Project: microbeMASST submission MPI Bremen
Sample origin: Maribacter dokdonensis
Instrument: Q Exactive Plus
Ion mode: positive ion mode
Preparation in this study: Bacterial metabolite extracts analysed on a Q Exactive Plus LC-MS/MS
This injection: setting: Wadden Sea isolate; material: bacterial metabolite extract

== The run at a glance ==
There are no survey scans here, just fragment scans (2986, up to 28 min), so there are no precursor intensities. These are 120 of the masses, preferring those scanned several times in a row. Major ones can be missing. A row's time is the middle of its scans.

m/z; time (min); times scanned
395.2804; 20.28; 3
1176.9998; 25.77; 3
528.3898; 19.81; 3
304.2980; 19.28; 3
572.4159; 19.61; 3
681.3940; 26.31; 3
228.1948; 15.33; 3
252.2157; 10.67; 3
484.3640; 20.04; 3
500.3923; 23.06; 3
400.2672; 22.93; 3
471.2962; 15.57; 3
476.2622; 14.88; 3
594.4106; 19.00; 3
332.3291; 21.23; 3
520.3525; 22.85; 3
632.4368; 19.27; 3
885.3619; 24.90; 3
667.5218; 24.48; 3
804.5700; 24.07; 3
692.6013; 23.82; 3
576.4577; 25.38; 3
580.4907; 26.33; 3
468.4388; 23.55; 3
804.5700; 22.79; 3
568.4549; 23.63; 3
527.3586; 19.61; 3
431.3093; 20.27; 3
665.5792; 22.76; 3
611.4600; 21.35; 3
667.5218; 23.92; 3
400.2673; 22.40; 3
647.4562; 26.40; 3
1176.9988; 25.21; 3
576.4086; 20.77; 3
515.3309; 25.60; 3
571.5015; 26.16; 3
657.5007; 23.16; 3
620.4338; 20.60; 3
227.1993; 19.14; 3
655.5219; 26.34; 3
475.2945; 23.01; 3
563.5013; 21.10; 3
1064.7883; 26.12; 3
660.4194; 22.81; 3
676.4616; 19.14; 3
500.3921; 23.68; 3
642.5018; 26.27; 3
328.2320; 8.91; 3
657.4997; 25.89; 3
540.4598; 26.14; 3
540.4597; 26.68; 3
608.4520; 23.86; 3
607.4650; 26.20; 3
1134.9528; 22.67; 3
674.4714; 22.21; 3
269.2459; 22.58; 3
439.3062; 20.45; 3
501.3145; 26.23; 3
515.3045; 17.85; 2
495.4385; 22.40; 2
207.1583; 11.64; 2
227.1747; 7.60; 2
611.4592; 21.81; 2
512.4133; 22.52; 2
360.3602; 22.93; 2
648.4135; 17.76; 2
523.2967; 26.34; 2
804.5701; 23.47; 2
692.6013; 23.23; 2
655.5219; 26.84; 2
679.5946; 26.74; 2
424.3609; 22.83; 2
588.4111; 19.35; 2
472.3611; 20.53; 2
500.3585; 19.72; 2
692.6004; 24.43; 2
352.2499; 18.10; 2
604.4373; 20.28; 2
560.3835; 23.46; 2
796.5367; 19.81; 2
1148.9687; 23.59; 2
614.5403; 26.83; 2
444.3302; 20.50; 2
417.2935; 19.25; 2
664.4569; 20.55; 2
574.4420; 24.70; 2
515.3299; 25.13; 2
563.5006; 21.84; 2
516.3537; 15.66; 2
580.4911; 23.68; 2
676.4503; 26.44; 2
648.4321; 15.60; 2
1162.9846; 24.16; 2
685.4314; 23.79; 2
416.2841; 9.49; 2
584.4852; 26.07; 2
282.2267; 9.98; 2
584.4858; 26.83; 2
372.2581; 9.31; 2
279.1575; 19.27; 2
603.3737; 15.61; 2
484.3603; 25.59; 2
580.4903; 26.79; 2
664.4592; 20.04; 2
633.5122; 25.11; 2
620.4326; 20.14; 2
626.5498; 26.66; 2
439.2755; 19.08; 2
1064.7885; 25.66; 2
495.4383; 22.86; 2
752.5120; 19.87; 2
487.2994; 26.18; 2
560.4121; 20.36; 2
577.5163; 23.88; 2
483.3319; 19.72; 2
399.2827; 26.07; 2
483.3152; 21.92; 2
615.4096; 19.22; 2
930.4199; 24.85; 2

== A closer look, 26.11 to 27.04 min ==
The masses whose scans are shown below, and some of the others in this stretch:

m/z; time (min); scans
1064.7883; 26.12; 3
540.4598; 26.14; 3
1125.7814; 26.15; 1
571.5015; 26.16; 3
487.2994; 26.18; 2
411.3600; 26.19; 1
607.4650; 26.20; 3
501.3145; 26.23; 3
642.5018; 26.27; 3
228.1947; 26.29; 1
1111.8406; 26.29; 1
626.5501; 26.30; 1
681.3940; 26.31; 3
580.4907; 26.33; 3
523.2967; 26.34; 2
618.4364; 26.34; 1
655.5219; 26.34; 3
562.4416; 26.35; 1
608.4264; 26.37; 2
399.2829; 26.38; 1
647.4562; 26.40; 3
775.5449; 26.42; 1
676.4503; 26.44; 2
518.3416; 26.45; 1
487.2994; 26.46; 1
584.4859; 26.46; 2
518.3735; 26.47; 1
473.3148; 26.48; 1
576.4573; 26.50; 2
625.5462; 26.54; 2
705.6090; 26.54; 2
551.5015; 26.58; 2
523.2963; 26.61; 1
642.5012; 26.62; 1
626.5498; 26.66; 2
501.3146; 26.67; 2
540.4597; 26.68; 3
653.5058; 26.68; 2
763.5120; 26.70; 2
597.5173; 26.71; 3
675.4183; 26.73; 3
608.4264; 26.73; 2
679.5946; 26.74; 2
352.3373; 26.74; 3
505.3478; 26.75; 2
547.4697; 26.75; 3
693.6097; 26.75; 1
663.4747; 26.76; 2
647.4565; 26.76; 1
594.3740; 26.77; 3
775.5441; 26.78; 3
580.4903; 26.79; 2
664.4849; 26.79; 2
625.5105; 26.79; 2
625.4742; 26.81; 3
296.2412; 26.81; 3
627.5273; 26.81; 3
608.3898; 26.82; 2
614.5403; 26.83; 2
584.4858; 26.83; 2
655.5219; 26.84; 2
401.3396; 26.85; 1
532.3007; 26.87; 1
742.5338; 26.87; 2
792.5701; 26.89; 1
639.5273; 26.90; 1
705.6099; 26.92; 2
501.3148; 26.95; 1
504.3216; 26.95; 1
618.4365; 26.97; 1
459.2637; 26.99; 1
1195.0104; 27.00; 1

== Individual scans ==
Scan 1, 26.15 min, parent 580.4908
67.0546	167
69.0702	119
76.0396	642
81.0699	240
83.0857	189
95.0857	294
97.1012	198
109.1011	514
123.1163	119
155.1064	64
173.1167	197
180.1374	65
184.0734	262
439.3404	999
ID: Ion formula C35H66NO5+; adduct and structure open. Class: Carboxylic acids and derivatives.
Assigned peaks:
- 67.0546 C5H7+
- 69.0702 C5H9+
- 76.0396 C2H6NO2+
- 81.0699 C6H9+
- 83.0857 C6H11+
- 95.0857 C7H11+
- 97.1012 C7H13+
- 109.1011 C8H13+
- 123.1163 C9H15+
- 155.1064 C9H15O2+
- 173.1167 C9H17O3+
- 180.1374 C11H18NO+
- 439.3404 C26H47O5+ (loss of C9H19N)

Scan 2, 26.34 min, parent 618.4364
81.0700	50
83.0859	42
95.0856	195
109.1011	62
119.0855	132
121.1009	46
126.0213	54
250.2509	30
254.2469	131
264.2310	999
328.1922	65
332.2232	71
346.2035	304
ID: By mass alone: 119.0855 C9H11+, 109.1011 C8H13+, 95.0856 C7H11+, 81.0700 C6H9+.

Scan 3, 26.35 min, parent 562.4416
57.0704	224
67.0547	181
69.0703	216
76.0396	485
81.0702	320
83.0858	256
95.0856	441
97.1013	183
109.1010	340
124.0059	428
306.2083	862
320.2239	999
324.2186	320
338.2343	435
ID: Ion formula probably C32H61NNaO5+. Class: Carboxylic acids and derivatives. Another ion of the same compound would help confirm this.
Assigned peaks:
- 57.0704 C4H9+
- 67.0547 C5H7+
- 69.0703 C5H9+
- 76.0396 C2H6NO2+
- 81.0702 C6H9+
- 83.0858 C6H11+
- 95.0856 C7H11+
- 97.1013 C7H13+
- 109.1010 C8H13+

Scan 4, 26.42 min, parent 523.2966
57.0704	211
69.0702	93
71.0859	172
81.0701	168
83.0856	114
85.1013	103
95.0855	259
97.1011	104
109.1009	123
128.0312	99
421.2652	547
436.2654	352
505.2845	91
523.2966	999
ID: C25H44N2NaO8+; most likely C25H44N2O8 as [M+Na]+. No structure assigned.
Assigned peaks:
- 57.0704 C4H9+
- 69.0702 C5H9+
- 71.0859 C5H11+
- 81.0701 C6H9+
- 83.0856 C6H11+
- 85.1013 C6H13+
- 95.0855 C7H11+
- 97.1011 C7H13+
- 109.1009 C8H13+
- 128.0312 C3H7NNaO3+
- 421.2652 C21H38N2NaO5+ (loss of C4H6O3)
- 436.2654 C22H39NNaO6+ (loss of C3H5NO2)
- 523.2966 C25H44N2NaO8+ precursor

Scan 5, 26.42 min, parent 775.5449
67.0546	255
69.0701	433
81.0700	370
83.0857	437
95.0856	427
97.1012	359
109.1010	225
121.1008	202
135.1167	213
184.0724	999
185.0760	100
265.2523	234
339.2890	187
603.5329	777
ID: By mass alone: 135.1167 C10H15+, 121.1008 C9H13+, 109.1010 C8H13+, 97.1012 C7H13+, 95.0856 C7H11+, 83.0857 C6H11+, 81.0700 C6H9+, 69.0701 C5H9+, 67.0546 C5H7+.

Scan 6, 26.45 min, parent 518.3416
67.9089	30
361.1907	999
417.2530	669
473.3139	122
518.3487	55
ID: Ion formula C25H48N3O8+; adduct and structure open. Another ion of the same compound would help confirm this. Some main peaks are unassigned, so the spectrum may be mixed.

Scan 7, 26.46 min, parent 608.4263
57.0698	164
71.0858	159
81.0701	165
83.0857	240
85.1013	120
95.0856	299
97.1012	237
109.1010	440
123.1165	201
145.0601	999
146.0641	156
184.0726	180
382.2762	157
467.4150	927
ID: Ion formula C31H63NO8P+; adduct and structure open.

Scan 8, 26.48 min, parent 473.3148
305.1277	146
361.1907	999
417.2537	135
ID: Ion formula probably C29H46O3P+. Class: Benzene and substituted derivatives.
Assigned peaks:
- 361.1907 C21H30O3P+ (loss of C8H16)
- 417.2537 C25H38O3P+ (loss of C4H8)

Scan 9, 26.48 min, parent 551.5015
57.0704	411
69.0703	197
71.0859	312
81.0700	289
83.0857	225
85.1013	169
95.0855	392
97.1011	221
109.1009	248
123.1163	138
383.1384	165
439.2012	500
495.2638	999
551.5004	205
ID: Ion formula C35H67O4+; adduct and structure open. Class: Glycerolipids.
Assigned peaks:
- 57.0704 C4H9+
- 69.0703 C5H9+
- 71.0859 C5H11+
- 81.0700 C6H9+
- 83.0857 C6H11+
- 85.1013 C6H13+
- 95.0855 C7H11+
- 97.1011 C7H13+
- 109.1009 C8H13+
- 123.1163 C9H15+
- 551.5004 C35H67O4+ precursor

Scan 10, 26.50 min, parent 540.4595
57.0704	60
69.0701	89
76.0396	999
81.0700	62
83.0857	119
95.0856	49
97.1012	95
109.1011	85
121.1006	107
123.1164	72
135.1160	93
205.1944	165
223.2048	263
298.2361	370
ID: Ion formula C32H62NO5+; adduct and structure open. Class: Carboxylic acids and derivatives.
Assigned peaks:
- 57.0704 C4H9+
- 69.0701 C5H9+
- 76.0396 C2H6NO2+
- 81.0700 C6H9+
- 83.0857 C6H11+
- 95.0856 C7H11+
- 97.1012 C7H13+
- 109.1011 C8H13+
- 121.1006 C9H13+
- 123.1164 C9H15+
- 135.1160 C10H15+
- 205.1944 C15H25+
- 223.2048 C15H27O+
- 298.2361 C17H32NO3+

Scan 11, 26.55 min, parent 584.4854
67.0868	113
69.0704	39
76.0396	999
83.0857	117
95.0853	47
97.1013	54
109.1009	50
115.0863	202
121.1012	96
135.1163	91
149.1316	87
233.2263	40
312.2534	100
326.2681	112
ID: C34H66NO6+; most likely C34H65NO6 as [M+H]+. No structure assigned. Class: Carboxylic acids and derivatives.
Chance of each structure for C34H65NO6 [M+H]+:
- CC(C)CCCCCCCCCCCC(CC(=O)NCC(=O)O)OC(=O)CC(O)CCCCCCCCCC(C)C (in silico): 12%
- not listed: 88%
Assigned peaks:
- 76.0396 C2H6NO2+
- 83.0857 C6H11+
- 95.0853 C7H11+
- 97.1013 C7H13+
- 109.1009 C8H13+
- 121.1012 C9H13+
- 135.1163 C10H15+
- 149.1316 C11H17+
- 233.2263 C17H29+
- 312.2534 C18H34NO3+
- 326.2681 C19H36NO3+

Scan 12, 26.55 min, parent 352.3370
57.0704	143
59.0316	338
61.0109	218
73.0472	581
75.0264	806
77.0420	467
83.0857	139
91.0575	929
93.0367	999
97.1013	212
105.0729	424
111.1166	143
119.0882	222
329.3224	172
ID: By mass alone: 111.1166 C8H15+, 97.1013 C7H13+, 83.0857 C6H11+, 57.0704 C4H9+.

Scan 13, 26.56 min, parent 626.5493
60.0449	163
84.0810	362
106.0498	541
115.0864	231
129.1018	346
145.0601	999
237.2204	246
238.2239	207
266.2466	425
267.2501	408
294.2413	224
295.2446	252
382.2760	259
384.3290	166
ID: [M+H]+ of C37H72N2O5; a weak lead is 5-amino-2-(9-tridecanoyloxynonadecanoylamino)pentanoic acid, CCCCCCCCCCCCC(=O)OC(CCCCCCCCCC)CCCCCCCC(=O)NC(CCCN)C(=O)O or something close to it. Class: Carboxylic acids and derivatives. What was isolated is the M+1 isotope of that ion.

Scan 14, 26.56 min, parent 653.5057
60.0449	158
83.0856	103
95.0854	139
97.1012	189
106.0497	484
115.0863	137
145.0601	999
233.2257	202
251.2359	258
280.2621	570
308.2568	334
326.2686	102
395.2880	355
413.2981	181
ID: [M+H]+ of C37H68N2O7; a weak lead is CCCCCC=CCCCCCCCC(=O)OC(CCCCCCCC)CCCCCCCC(=O)NCC(=O)NC(CO)C(=O)O or something close to it. Class: Carboxylic acids and derivatives.
Assigned peaks:
- 60.0449 C2H6NO+
- 83.0856 C6H11+
- 95.0854 C7H11+
- 97.1012 C7H13+
- 106.0497 C3H8NO3+
- 115.0863 C5H11N2O+
- 145.0601 C5H9N2O3+
- 233.2257 C17H29+
- 251.2359 C17H31O+
- 280.2621 C18H34NO+
- 308.2568 C19H34NO2+
- 326.2686 C19H36NO3+

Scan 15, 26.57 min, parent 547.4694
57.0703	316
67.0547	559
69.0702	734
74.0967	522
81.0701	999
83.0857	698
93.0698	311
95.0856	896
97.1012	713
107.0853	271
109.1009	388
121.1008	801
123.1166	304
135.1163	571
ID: C35H63O4+; most likely C35H64O5 as [M+H-H2O]+. No structure assigned. Class: Glycerolipids.
Assigned peaks:
- 57.0703 C4H9+
- 67.0547 C5H7+
- 69.0702 C5H9+
- 81.0701 C6H9+
- 83.0857 C6H11+
- 93.0698 C7H9+
- 95.0856 C7H11+
- 97.1012 C7H13+
- 107.0853 C8H11+
- 109.1009 C8H13+
- 121.1008 C9H13+
- 123.1166 C9H15+
- 135.1163 C10H15+

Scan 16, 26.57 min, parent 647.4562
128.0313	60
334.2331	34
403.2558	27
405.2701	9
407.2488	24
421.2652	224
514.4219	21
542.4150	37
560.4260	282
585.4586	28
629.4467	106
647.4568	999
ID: C35H64N2NaO7+; most likely C35H64N2O7 as [M+Na]+. No structure assigned. Class: Carboxylic acids and derivatives.
Chance of each structure for C35H64N2O7 [M+Na]+:
- CCCCC=CCCCCCCCC(=O)OC(CCCCCCCC)CCCCCCC(=O)NCC(=O)NC(CO)C(=O)O: 18%
- CC(C)CCCCCCCC=CCCC(=O)OC(CCCCCCCCCC(C)C)CC(=O)NCC(=O)NC(CO)C(=O)O (in silico): 9%
- CCCCCC=CCCCCCCCC(=O)OC(CCCCCCC)CCCCCCC(=O)NCC(=O)NC(CO)C(=O)O: 5%
- not listed: 68%
Assigned peaks:
- 128.0313 C3H7NNaO3+
- 403.2558 C21H36N2NaO4+
- 421.2652 C21H38N2NaO5+
- 514.4219 C31H57NNaO3+ (loss of C4H7NO4)
- 560.4260 C32H59NNaO5+ (loss of C3H5NO2)
- 585.4586 C34H62N2NaO4+ (loss of CH2O3)
- 629.4467 C35H62N2NaO6+ (loss of H2O)
- 647.4568 C35H64N2NaO7+ precursor

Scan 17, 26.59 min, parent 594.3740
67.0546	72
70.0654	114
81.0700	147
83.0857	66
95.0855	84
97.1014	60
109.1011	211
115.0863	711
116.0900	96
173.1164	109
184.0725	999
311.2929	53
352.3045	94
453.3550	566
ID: Ion formula probably C29H57NO9P+.
Assigned peaks:
- 67.0546 C5H7+
- 70.0654 C4H8N+
- 81.0700 C6H9+
- 83.0857 C6H11+
- 95.0855 C7H11+
- 97.1014 C7H13+
- 109.1011 C8H13+
- 173.1164 C9H17O3+
- 184.0725 C5H15NO4P+
- 311.2929 C20H39O2+
- 453.3550 C27H49O5+ (loss of C2H8NO4P)

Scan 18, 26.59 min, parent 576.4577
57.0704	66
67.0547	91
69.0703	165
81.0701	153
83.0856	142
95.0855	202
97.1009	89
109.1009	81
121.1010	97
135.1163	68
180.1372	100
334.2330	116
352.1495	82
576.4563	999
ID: C33H63NNaO5+; most likely C33H63NO5 as [M+Na]+. No structure assigned. Class: Carboxylic acids and derivatives.
Assigned peaks:
- 57.0704 C4H9+
- 67.0547 C5H7+
- 69.0703 C5H9+
- 81.0701 C6H9+
- 83.0856 C6H11+
- 95.0855 C7H11+
- 97.1009 C7H13+
- 109.1009 C8H13+
- 121.1010 C9H13+
- 135.1163 C10H15+
- 180.1372 C11H18NO+
- 576.4563 C33H63NNaO5+ precursor

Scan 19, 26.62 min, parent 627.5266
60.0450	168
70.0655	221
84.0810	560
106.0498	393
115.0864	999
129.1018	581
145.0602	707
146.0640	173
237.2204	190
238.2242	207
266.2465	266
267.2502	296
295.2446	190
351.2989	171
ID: C36H71N2O6+; most likely C36H70N2O6 as [M+H]+. No structure assigned.
Assigned peaks:
- 60.0450 C2H6NO+
- 70.0655 C4H8N+
- 84.0810 C5H10N+
- 106.0498 C3H8NO3+
- 115.0864 C5H11N2O+
- 129.1018 C6H13N2O+
- 145.0602 C5H9N2O3+
- 237.2204 C16H29O+
- 266.2465 C17H32NO+
- 351.2989 C21H39N2O2+

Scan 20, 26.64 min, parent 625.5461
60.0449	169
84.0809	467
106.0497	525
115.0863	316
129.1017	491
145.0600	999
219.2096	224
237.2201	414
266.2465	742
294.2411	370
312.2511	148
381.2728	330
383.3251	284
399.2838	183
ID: [M+H]+ of C37H72N2O5; a weak lead is CCCCCCCCCCCCCCCC(=O)OC(CCCCCCCC)CCCCCCC(=O)NC(CCCN)C(=O)O or something close to it. Class: Carboxylic acids and derivatives.
Assigned peaks:
- 60.0449 C2H6NO+
- 84.0809 C5H10N+
- 106.0497 C3H8NO3+
- 115.0863 C5H11N2O+
- 129.1017 C6H13N2O+
- 145.0600 C5H9N2O3+
- 219.2096 C16H27+
- 237.2201 C16H29O+
- 266.2465 C17H32NO+
- 294.2411 C18H32NO2+
- 383.3251 C22H43N2O3+
- 399.2838 C21H39N2O5+

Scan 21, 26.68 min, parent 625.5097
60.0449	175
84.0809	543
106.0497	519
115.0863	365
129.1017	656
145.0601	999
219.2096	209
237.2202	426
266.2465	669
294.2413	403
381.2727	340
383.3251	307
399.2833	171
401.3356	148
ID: Ion formula probably C36H69N2O6+. This scan alone may not settle the call.
Assigned peaks:
- 60.0449 C2H6NO+
- 84.0809 C5H10N+
- 106.0497 C3H8NO3+
- 115.0863 C5H11N2O+
- 129.1017 C6H13N2O+
- 145.0601 C5H9N2O3+
- 219.2096 C16H27+
- 237.2202 C16H29O+
- 266.2465 C17H32NO+
- 294.2413 C18H32NO2+
- 381.2727 C21H37N2O4+
- 383.3251 C22H43N2O3+
- 399.2833 C21H39N2O5+
- 401.3356 C22H45N2O4+

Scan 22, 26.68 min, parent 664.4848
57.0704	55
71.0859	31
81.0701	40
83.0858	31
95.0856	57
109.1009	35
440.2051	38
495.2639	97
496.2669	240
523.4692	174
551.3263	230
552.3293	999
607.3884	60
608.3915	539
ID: Ion formula probably C35H71NO8P+. This scan alone may not settle the call. Some main peaks are unassigned, so the spectrum may be mixed.

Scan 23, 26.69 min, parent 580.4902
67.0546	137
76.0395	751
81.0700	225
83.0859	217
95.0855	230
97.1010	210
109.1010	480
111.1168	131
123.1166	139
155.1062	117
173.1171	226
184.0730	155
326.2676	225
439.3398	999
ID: Ion formula C35H66NO5+; adduct and structure open. Class: Carboxylic acids and derivatives.
Assigned peaks:
- 67.0546 C5H7+
- 76.0395 C2H6NO2+
- 81.0700 C6H9+
- 83.0859 C6H11+
- 95.0855 C7H11+
- 97.1010 C7H13+
- 109.1010 C8H13+
- 111.1168 C8H15+
- 123.1166 C9H15+
- 155.1062 C9H15O2+
- 173.1171 C9H17O3+
- 326.2676 C19H36NO3+
- 439.3398 C26H47O5+ (loss of C9H19N)

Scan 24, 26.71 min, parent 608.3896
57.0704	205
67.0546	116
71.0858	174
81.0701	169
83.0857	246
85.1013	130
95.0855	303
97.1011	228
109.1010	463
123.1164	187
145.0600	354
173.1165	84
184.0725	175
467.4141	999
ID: Ion formula probably C30H59NO9P+. Class: Glycerophospholipids. This scan alone may not settle the call.
Assigned peaks:
- 57.0704 C4H9+
- 67.0546 C5H7+
- 71.0858 C5H11+
- 81.0701 C6H9+
- 83.0857 C6H11+
- 85.1013 C6H13+
- 95.0855 C7H11+
- 97.1011 C7H13+
- 109.1010 C8H13+
- 123.1164 C9H15+
- 173.1165 C9H17O3+
- 184.0725 C5H15NO4P+

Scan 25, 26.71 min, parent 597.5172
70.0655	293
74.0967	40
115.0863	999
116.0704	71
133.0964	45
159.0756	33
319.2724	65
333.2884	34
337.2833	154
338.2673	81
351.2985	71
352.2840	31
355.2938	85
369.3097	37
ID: C35H69N2O5+; most likely C35H68N2O5 as [M+H]+. No structure assigned. Class: Carboxylic acids and derivatives.
Chance of each structure for C35H68N2O5 [M+H]+:
- CCCCCCCCCCCCC(CC(=O)NC(CCCN)C(=O)O)OC(=O)CCCCCCCCCCCC(C)C (in silico): 10%
- CC(C)CCCCCCCCCCCC(=O)OC(CCCCCCCCCC(C)C)CC(=O)NC(CCCN)C(=O)O (in silico): 5%
- CCCCCCCCCCCCCCC(=O)OC(CCCCCCC)CCCCCCC(=O)NC(CCCN)C(=O)O: 3%
- 5-amino-2-(9-undecanoyloxynonadecanoylamino)pentanoic acid, CCCCCCCCCCC(=O)OC(CCCCCCCCCC)CCCCCCCC(=O)NC(CCCN)C(=O)O: 3%
- not listed: 79%
Assigned peaks:
- 70.0655 C4H8N+
- 74.0967 C4H12N+
- 115.0863 C5H11N2O+
- 116.0704 C5H10NO2+
- 133.0964 C5H13N2O2+
- 337.2833 C20H37N2O2+
- 338.2673 C20H36NO3+
- 355.2938 C20H39N2O3+

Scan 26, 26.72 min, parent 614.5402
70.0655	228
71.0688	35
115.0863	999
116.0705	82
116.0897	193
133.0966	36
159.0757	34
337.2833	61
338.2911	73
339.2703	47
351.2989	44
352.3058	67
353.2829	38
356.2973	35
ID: By mass alone: 116.0705 C5H10NO2+, 115.0863 C5H11N2O+, 70.0655 C4H8N+.

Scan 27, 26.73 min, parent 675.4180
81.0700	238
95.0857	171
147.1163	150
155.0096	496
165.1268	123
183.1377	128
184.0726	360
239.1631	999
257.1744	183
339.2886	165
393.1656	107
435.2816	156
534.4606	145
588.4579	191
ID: By mass alone: 165.1268 C11H17O+, 147.1163 C11H15+, 95.0857 C7H11+, 81.0700 C6H9+.

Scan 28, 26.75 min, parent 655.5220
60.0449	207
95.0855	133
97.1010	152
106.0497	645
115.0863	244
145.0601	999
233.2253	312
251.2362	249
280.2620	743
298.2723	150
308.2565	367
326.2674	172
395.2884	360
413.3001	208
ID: C37H71N2O7+; most likely C37H70N2O7 as [M+H]+. No structure assigned.
Assigned peaks:
- 60.0449 C2H6NO+
- 95.0855 C7H11+
- 97.1010 C7H13+
- 106.0497 C3H8NO3+
- 115.0863 C5H11N2O+
- 145.0601 C5H9N2O3+
- 233.2253 C17H29+
- 251.2362 C17H31O+
- 280.2620 C18H34NO+
- 326.2674 C19H36NO3+
- 395.2884 C22H39N2O4+
- 413.3001 C22H41N2O5+

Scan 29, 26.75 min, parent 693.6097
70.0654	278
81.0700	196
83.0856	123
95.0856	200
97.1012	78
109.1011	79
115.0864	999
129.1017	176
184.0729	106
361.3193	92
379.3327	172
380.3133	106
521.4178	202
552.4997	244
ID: C42H81N2O5+; most likely C42H80N2O5 as [M+H]+. No structure assigned. Class: Carboxylic acids and derivatives.
Chance of each structure for C42H80N2O5 [M+H]+:
- CCCCCCCCCC=CCCCCCCCC(=O)OC(CCCCCCCCC)CCCCCCCC(=O)NC(CCCN)C(=O)O: 10%
- not listed: 90%
Assigned peaks:
- 70.0654 C4H8N+
- 81.0700 C6H9+
- 83.0856 C6H11+
- 95.0856 C7H11+
- 97.1012 C7H13+
- 109.1011 C8H13+
- 115.0864 C5H11N2O+
- 129.1017 C6H13N2O+
- 361.3193 C23H41N2O+
- 379.3327 C23H43N2O2+
- 521.4178 C32H57O5+ (loss of C10H24N2)
- 552.4997 C34H66NO4+ (loss of C8H15NO)

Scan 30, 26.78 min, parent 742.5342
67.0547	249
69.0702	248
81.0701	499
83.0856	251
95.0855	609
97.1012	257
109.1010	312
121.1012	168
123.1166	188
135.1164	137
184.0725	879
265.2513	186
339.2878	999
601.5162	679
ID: Ion formula C41H77NO8P+; adduct and structure open. Class: Glycerophospholipids.
Assigned peaks:
- 67.0547 C5H7+
- 69.0702 C5H9+
- 81.0701 C6H9+
- 83.0856 C6H11+
- 95.0855 C7H11+
- 97.1012 C7H13+
- 109.1010 C8H13+
- 121.1012 C9H13+
- 123.1166 C9H15+
- 135.1164 C10H15+
- 184.0725 C5H15NO4P+
- 265.2513 C18H33O+
- 339.2878 C21H39O3+
- 601.5162 C39H69O4+ (loss of C2H8NO4P)

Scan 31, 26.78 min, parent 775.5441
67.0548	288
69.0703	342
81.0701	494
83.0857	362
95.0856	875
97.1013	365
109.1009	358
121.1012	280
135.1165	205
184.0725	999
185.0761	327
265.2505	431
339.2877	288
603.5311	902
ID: By mass alone: 135.1165 C10H15+, 121.1012 C9H13+, 109.1009 C8H13+, 97.1013 C7H13+, 95.0856 C7H11+, 83.0857 C6H11+, 81.0701 C6H9+, 69.0703 C5H9+, 67.0548 C5H7+.

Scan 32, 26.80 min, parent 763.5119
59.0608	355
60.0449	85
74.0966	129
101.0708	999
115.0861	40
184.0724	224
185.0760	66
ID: By mass alone: 101.0708 C4H9N2O+, 74.0966 C4H12N+, 60.0449 C2H6NO+, 59.0608 C2H7N2+.

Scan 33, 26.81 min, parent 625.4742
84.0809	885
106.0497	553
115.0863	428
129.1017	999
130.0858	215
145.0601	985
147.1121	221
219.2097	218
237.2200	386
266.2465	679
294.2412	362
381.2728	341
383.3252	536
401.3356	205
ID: [M+H]+ of C35H64N2O7; a weak lead is CCCCCC=CCCCCCCCC(=O)OC(CCCCCCC)CCCCCCC(=O)NCC(=O)NC(CO)C(=O)O or something close to it. Class: Carboxylic acids and derivatives.
Chance of each structure for C35H64N2O7 [M+H]+:
- CCCCCC=CCCCCCCCC(=O)OC(CCCCCCC)CCCCCCC(=O)NCC(=O)NC(CO)C(=O)O: 8%
- CCCCC=CCCCCCCCC(=O)OC(CCCCCCCC)CCCCCCC(=O)NCC(=O)NC(CO)C(=O)O: 7%
- CC(C)CCCCCCCC=CCCC(=O)OC(CCCCCCCCCC(C)C)CC(=O)NCC(=O)NC(CO)C(=O)O (in silico): 3%
- not listed: 82%
Assigned peaks:
- 84.0809 C5H10N+
- 106.0497 C3H8NO3+
- 115.0863 C5H11N2O+
- 129.1017 C6H13N2O+
- 130.0858 C6H12NO2+
- 145.0601 C5H9N2O3+
- 147.1121 C6H15N2O2+
- 219.2097 C16H27+
- 237.2200 C16H29O+
- 266.2465 C17H32NO+
- 294.2412 C18H32NO2+
- 381.2728 C21H37N2O4+
- 383.3252 C22H43N2O3+
- 401.3356 C22H45N2O4+

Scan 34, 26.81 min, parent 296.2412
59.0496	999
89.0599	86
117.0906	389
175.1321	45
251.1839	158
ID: C14H34NO5+; most likely C14H30O5 as [M+NH4]+. No structure assigned.
Chance of each structure for C14H30O5 [M+NH4]+:
- CCOCC(C)OCC(C)OCC(C)OCC(C)O: 27%
- 2-[2-[2-(2-ethoxypropoxy)propoxy]propoxy]propan-1-ol, CCOC(C)COC(C)COC(C)COC(C)CO: 8%
- CCOCCCOCCCOCCCOCCCO (in silico): 3%
- not listed: 62%
Assigned peaks:
- 59.0496 C3H7O+
- 89.0599 C4H9O2+
- 117.0906 C6H13O2+
- 251.1839 C12H27O5+ (loss of C2H7N)

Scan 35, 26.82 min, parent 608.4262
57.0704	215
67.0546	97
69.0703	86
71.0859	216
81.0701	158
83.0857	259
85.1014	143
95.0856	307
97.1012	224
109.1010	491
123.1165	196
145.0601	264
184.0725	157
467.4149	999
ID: Ion formula C31H63NO8P+; adduct and structure open. Class: Glycerophospholipids.
Assigned peaks:
- 57.0704 C4H9+
- 67.0546 C5H7+
- 69.0703 C5H9+
- 71.0859 C5H11+
- 81.0701 C6H9+
- 83.0857 C6H11+
- 85.1014 C6H13+
- 95.0856 C7H11+
- 97.1012 C7H13+
- 109.1010 C8H13+
- 123.1165 C9H15+
- 184.0725 C5H15NO4P+

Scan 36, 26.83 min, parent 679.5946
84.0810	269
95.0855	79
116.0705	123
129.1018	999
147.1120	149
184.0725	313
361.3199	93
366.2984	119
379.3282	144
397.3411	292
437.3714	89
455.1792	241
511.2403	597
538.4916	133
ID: By mass alone: 147.1120 C6H15N2O2+, 129.1018 C6H13N2O+, 116.0705 C5H10NO2+, 95.0855 C7H11+, 84.0810 C5H10N+.

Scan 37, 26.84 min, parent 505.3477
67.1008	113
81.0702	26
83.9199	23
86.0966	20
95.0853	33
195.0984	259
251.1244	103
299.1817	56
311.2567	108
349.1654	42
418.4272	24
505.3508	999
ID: C28H50NaO6+; most likely C28H50O6 as [M+Na]+. No structure assigned. Class: Glycerolipids.
Assigned peaks:
- 81.0702 C6H9+
- 95.0853 C7H11+
- 195.0984 C9H16NaO3+
- 251.1244 C12H20NaO4+
- 299.1817 C14H28NaO5+
- 311.2567 C19H35O3+ (loss of C9H15NaO3)
- 505.3508 C28H50NaO6+ precursor

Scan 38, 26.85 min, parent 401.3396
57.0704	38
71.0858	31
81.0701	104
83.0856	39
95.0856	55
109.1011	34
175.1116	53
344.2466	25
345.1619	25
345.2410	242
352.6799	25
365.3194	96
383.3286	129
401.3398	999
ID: Ion formula C27H45O2+; adduct and structure open. Class: Steroids and steroid derivatives.
Assigned peaks:
- 57.0704 C4H9+
- 71.0858 C5H11+
- 81.0701 C6H9+
- 83.0856 C6H11+
- 95.0856 C7H11+
- 109.1011 C8H13+
- 175.1116 C12H15O+
- 365.3194 C27H41+ (loss of 2 H2O)
- 383.3286 C27H43O+ (loss of H2O)
- 401.3398 C27H45O2+ precursor

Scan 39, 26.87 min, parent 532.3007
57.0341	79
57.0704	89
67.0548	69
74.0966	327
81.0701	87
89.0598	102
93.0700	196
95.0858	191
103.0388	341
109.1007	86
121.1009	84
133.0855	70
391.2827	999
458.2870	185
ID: Ion formula probably C26H47NO8P+.
Assigned peaks:
- 57.0341 C3H5O+
- 57.0704 C4H9+
- 67.0548 C5H7+
- 74.0966 C4H12N+
- 81.0701 C6H9+
- 89.0598 C4H9O2+
- 93.0700 C7H9+
- 95.0858 C7H11+
- 103.0388 C4H7O3+
- 109.1007 C8H13+
- 121.1009 C9H13+
- 133.0855 C6H13O3+
- 391.2827 C24H39O4+ (loss of C2H8NO4P)

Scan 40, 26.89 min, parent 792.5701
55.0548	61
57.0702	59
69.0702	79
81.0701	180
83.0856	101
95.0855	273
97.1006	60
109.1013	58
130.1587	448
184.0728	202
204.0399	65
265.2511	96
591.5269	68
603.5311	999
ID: Ion formula C42H83NO10P+; adduct and structure open. Class: Glycerophospholipids.
Assigned peaks:
- 55.0548 C4H7+
- 57.0702 C4H9+
- 69.0702 C5H9+
- 81.0701 C6H9+
- 83.0856 C6H11+
- 95.0855 C7H11+
- 97.1006 C7H13+
- 109.1013 C8H13+
- 184.0728 C5H15NO4P+
- 265.2511 C18H33O+

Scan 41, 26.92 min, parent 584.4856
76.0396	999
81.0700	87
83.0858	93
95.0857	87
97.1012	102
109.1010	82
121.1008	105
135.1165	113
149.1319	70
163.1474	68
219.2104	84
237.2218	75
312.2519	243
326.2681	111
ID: Ion formula probably C34H66NO6+.
Assigned peaks:
- 76.0396 C2H6NO2+
- 81.0700 C6H9+
- 83.0858 C6H11+
- 95.0857 C7H11+
- 97.1012 C7H13+
- 109.1010 C8H13+
- 121.1008 C9H13+
- 135.1165 C10H15+
- 149.1319 C11H17+
- 163.1474 C12H19+
- 219.2104 C16H27+
- 237.2218 C16H29O+
- 312.2519 C18H34NO3+
- 326.2681 C19H36NO3+

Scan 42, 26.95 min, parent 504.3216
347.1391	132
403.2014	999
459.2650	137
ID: Tentative formulas, best first: C29H47NO4P+, score 0.65. Top candidate: [M+H]+ of C29H46NO4P. Assuming C29H47NO4P+: fragments: 459.2650 C27H40O4P+, 403.2014 C23H32O4P+, 347.1391 C19H24O4P+. Precursor loses C2H7N to 459.2650.

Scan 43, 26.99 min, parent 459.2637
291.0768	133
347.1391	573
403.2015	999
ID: Ion formula probably C27H40O4P+.
Assigned peaks:
- 291.0768 C15H16O4P+ (loss of C12H24)
- 347.1391 C19H24O4P+ (loss of C8H16)
- 403.2015 C23H32O4P+ (loss of C4H8)

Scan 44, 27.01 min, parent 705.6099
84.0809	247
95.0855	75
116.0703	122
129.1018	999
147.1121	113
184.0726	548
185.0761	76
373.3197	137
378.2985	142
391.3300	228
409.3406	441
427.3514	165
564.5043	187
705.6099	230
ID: By mass alone: 147.1121 C6H15N2O2+, 129.1018 C6H13N2O+, 116.0703 C5H10NO2+, 95.0855 C7H11+, 84.0809 C5H10N+.

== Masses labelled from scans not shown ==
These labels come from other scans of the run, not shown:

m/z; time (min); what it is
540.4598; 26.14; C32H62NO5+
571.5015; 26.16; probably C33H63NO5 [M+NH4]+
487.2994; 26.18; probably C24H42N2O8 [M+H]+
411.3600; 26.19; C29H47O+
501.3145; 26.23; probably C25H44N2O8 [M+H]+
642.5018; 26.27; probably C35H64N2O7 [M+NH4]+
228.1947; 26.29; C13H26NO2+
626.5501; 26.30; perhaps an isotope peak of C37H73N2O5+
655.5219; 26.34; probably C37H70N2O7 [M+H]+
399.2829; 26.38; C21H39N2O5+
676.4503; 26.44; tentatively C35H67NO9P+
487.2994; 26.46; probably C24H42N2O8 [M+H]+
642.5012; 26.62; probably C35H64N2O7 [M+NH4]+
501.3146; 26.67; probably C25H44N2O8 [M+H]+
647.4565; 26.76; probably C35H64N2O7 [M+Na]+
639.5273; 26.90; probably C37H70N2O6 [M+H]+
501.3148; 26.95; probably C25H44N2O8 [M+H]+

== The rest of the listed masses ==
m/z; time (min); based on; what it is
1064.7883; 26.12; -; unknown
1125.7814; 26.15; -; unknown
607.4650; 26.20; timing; probably [M+H-H2O]+ of the molecule that gives 642.5018 (C35H64N2O7)
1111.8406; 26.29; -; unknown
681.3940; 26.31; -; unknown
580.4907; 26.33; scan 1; C35H66NO5+
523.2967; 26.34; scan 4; probably C25H44N2O8 [M+Na]+
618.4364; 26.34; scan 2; unknown
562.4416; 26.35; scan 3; tentatively C32H61NNaO5+
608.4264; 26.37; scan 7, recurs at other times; probably C31H63NO8P+ (perhaps background, or a peak's tail)
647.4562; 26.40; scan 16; probably C35H64N2O7 [M+Na]+
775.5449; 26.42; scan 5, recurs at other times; unknown (perhaps background, or a peak's tail)
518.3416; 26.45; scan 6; probably C25H48N3O8+ (the spectrum may be mixed)
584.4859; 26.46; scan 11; probably C34H65NO6 [M+H]+
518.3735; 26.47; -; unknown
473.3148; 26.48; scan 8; tentatively C29H46O3P+
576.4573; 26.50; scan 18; probably C33H63NO5 [M+Na]+
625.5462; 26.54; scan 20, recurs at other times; tentatively CCCCCCCCCCCCCCCC(=O)OC(CCCCCCCC)CCCCCCC(=O)NC(CCCN)C(=O)O or an isomer, C37H72N2O5 [M+H]+ (perhaps background, or a peak's tail)
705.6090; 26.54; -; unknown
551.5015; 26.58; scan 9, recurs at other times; C35H67O4+ (perhaps background, or a peak's tail)
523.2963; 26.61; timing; probably [M+Na]+ of the molecule that gives 501.3146 (C25H44N2O8)
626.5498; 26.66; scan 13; perhaps an isotope peak of C37H73N2O5+
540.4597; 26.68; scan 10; C32H62NO5+
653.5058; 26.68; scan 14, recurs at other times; tentatively CCCCCC=CCCCCCCCC(=O)OC(CCCCCCCC)CCCCCCCC(=O)NCC(=O)NC(CO)C(=O)O or an isomer, C37H68N2O7 [M+H]+ (perhaps background, or a peak's tail)
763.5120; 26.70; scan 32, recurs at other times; unknown (perhaps background, or a peak's tail)
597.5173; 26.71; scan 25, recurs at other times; probably C35H68N2O5 [M+H]+ (perhaps background, or a peak's tail)
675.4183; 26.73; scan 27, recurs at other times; unknown (perhaps background, or a peak's tail)
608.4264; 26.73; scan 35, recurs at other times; C31H63NO8P+ (perhaps background, or a peak's tail)
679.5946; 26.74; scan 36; unknown
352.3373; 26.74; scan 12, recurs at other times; unknown (perhaps background, or a peak's tail)
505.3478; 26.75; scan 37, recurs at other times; probably C28H50O6 [M+Na]+ (perhaps background, or a peak's tail)
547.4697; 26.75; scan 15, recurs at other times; probably C35H64O5 [M+H-H2O]+ (perhaps background, or a peak's tail)
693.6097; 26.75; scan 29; probably C42H80N2O5 [M+H]+
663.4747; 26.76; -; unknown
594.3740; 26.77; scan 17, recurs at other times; tentatively C29H57NO9P+ (perhaps background, or a peak's tail)
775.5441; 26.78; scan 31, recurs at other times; unknown (perhaps background, or a peak's tail)
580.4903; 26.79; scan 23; C35H66NO5+
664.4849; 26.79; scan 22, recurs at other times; tentatively C35H71NO8P+ (the spectrum may be mixed) (perhaps background, or a peak's tail)
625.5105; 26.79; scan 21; tentatively C36H69N2O6+
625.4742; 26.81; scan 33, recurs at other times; tentatively CCCCCC=CCCCCCCCC(=O)OC(CCCCCCC)CCCCCCC(=O)NCC(=O)NC(CO)C(=O)O or an isomer, C35H64N2O7 [M+H]+ (perhaps background, or a peak's tail)
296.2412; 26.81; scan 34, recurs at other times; probably C14H30O5 [M+NH4]+ (perhaps background, or a peak's tail)
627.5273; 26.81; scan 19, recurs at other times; probably C36H70N2O6 [M+H]+ (perhaps background, or a peak's tail)
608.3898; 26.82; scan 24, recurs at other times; tentatively C30H59NO9P+ (perhaps background, or a peak's tail)
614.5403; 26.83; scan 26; unknown
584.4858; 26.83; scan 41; tentatively C34H66NO6+
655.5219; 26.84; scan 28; probably C37H70N2O7 [M+H]+
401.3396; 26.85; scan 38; C27H45O2+
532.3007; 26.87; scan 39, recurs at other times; tentatively C26H47NO8P+ (perhaps background, or a peak's tail)
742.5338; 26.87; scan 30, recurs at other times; C41H77NO8P+ (perhaps background, or a peak's tail)
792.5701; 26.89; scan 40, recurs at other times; C42H83NO10P+ (perhaps background, or a peak's tail)
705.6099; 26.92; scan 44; unknown
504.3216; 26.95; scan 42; unknown
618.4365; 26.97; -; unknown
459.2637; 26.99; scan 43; tentatively C27H40O4P+
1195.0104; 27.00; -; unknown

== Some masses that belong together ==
- At 26.27 min, 2 masses probably come from one molecule, C35H64N2O7: 642.5018 [M+NH4]+ and 607.4650 [M+H-H2O]+.
- At 26.67 min, 2 masses probably come from one molecule, C25H44N2O8: 501.3146 [M+H]+ and 523.2963 [M+Na]+.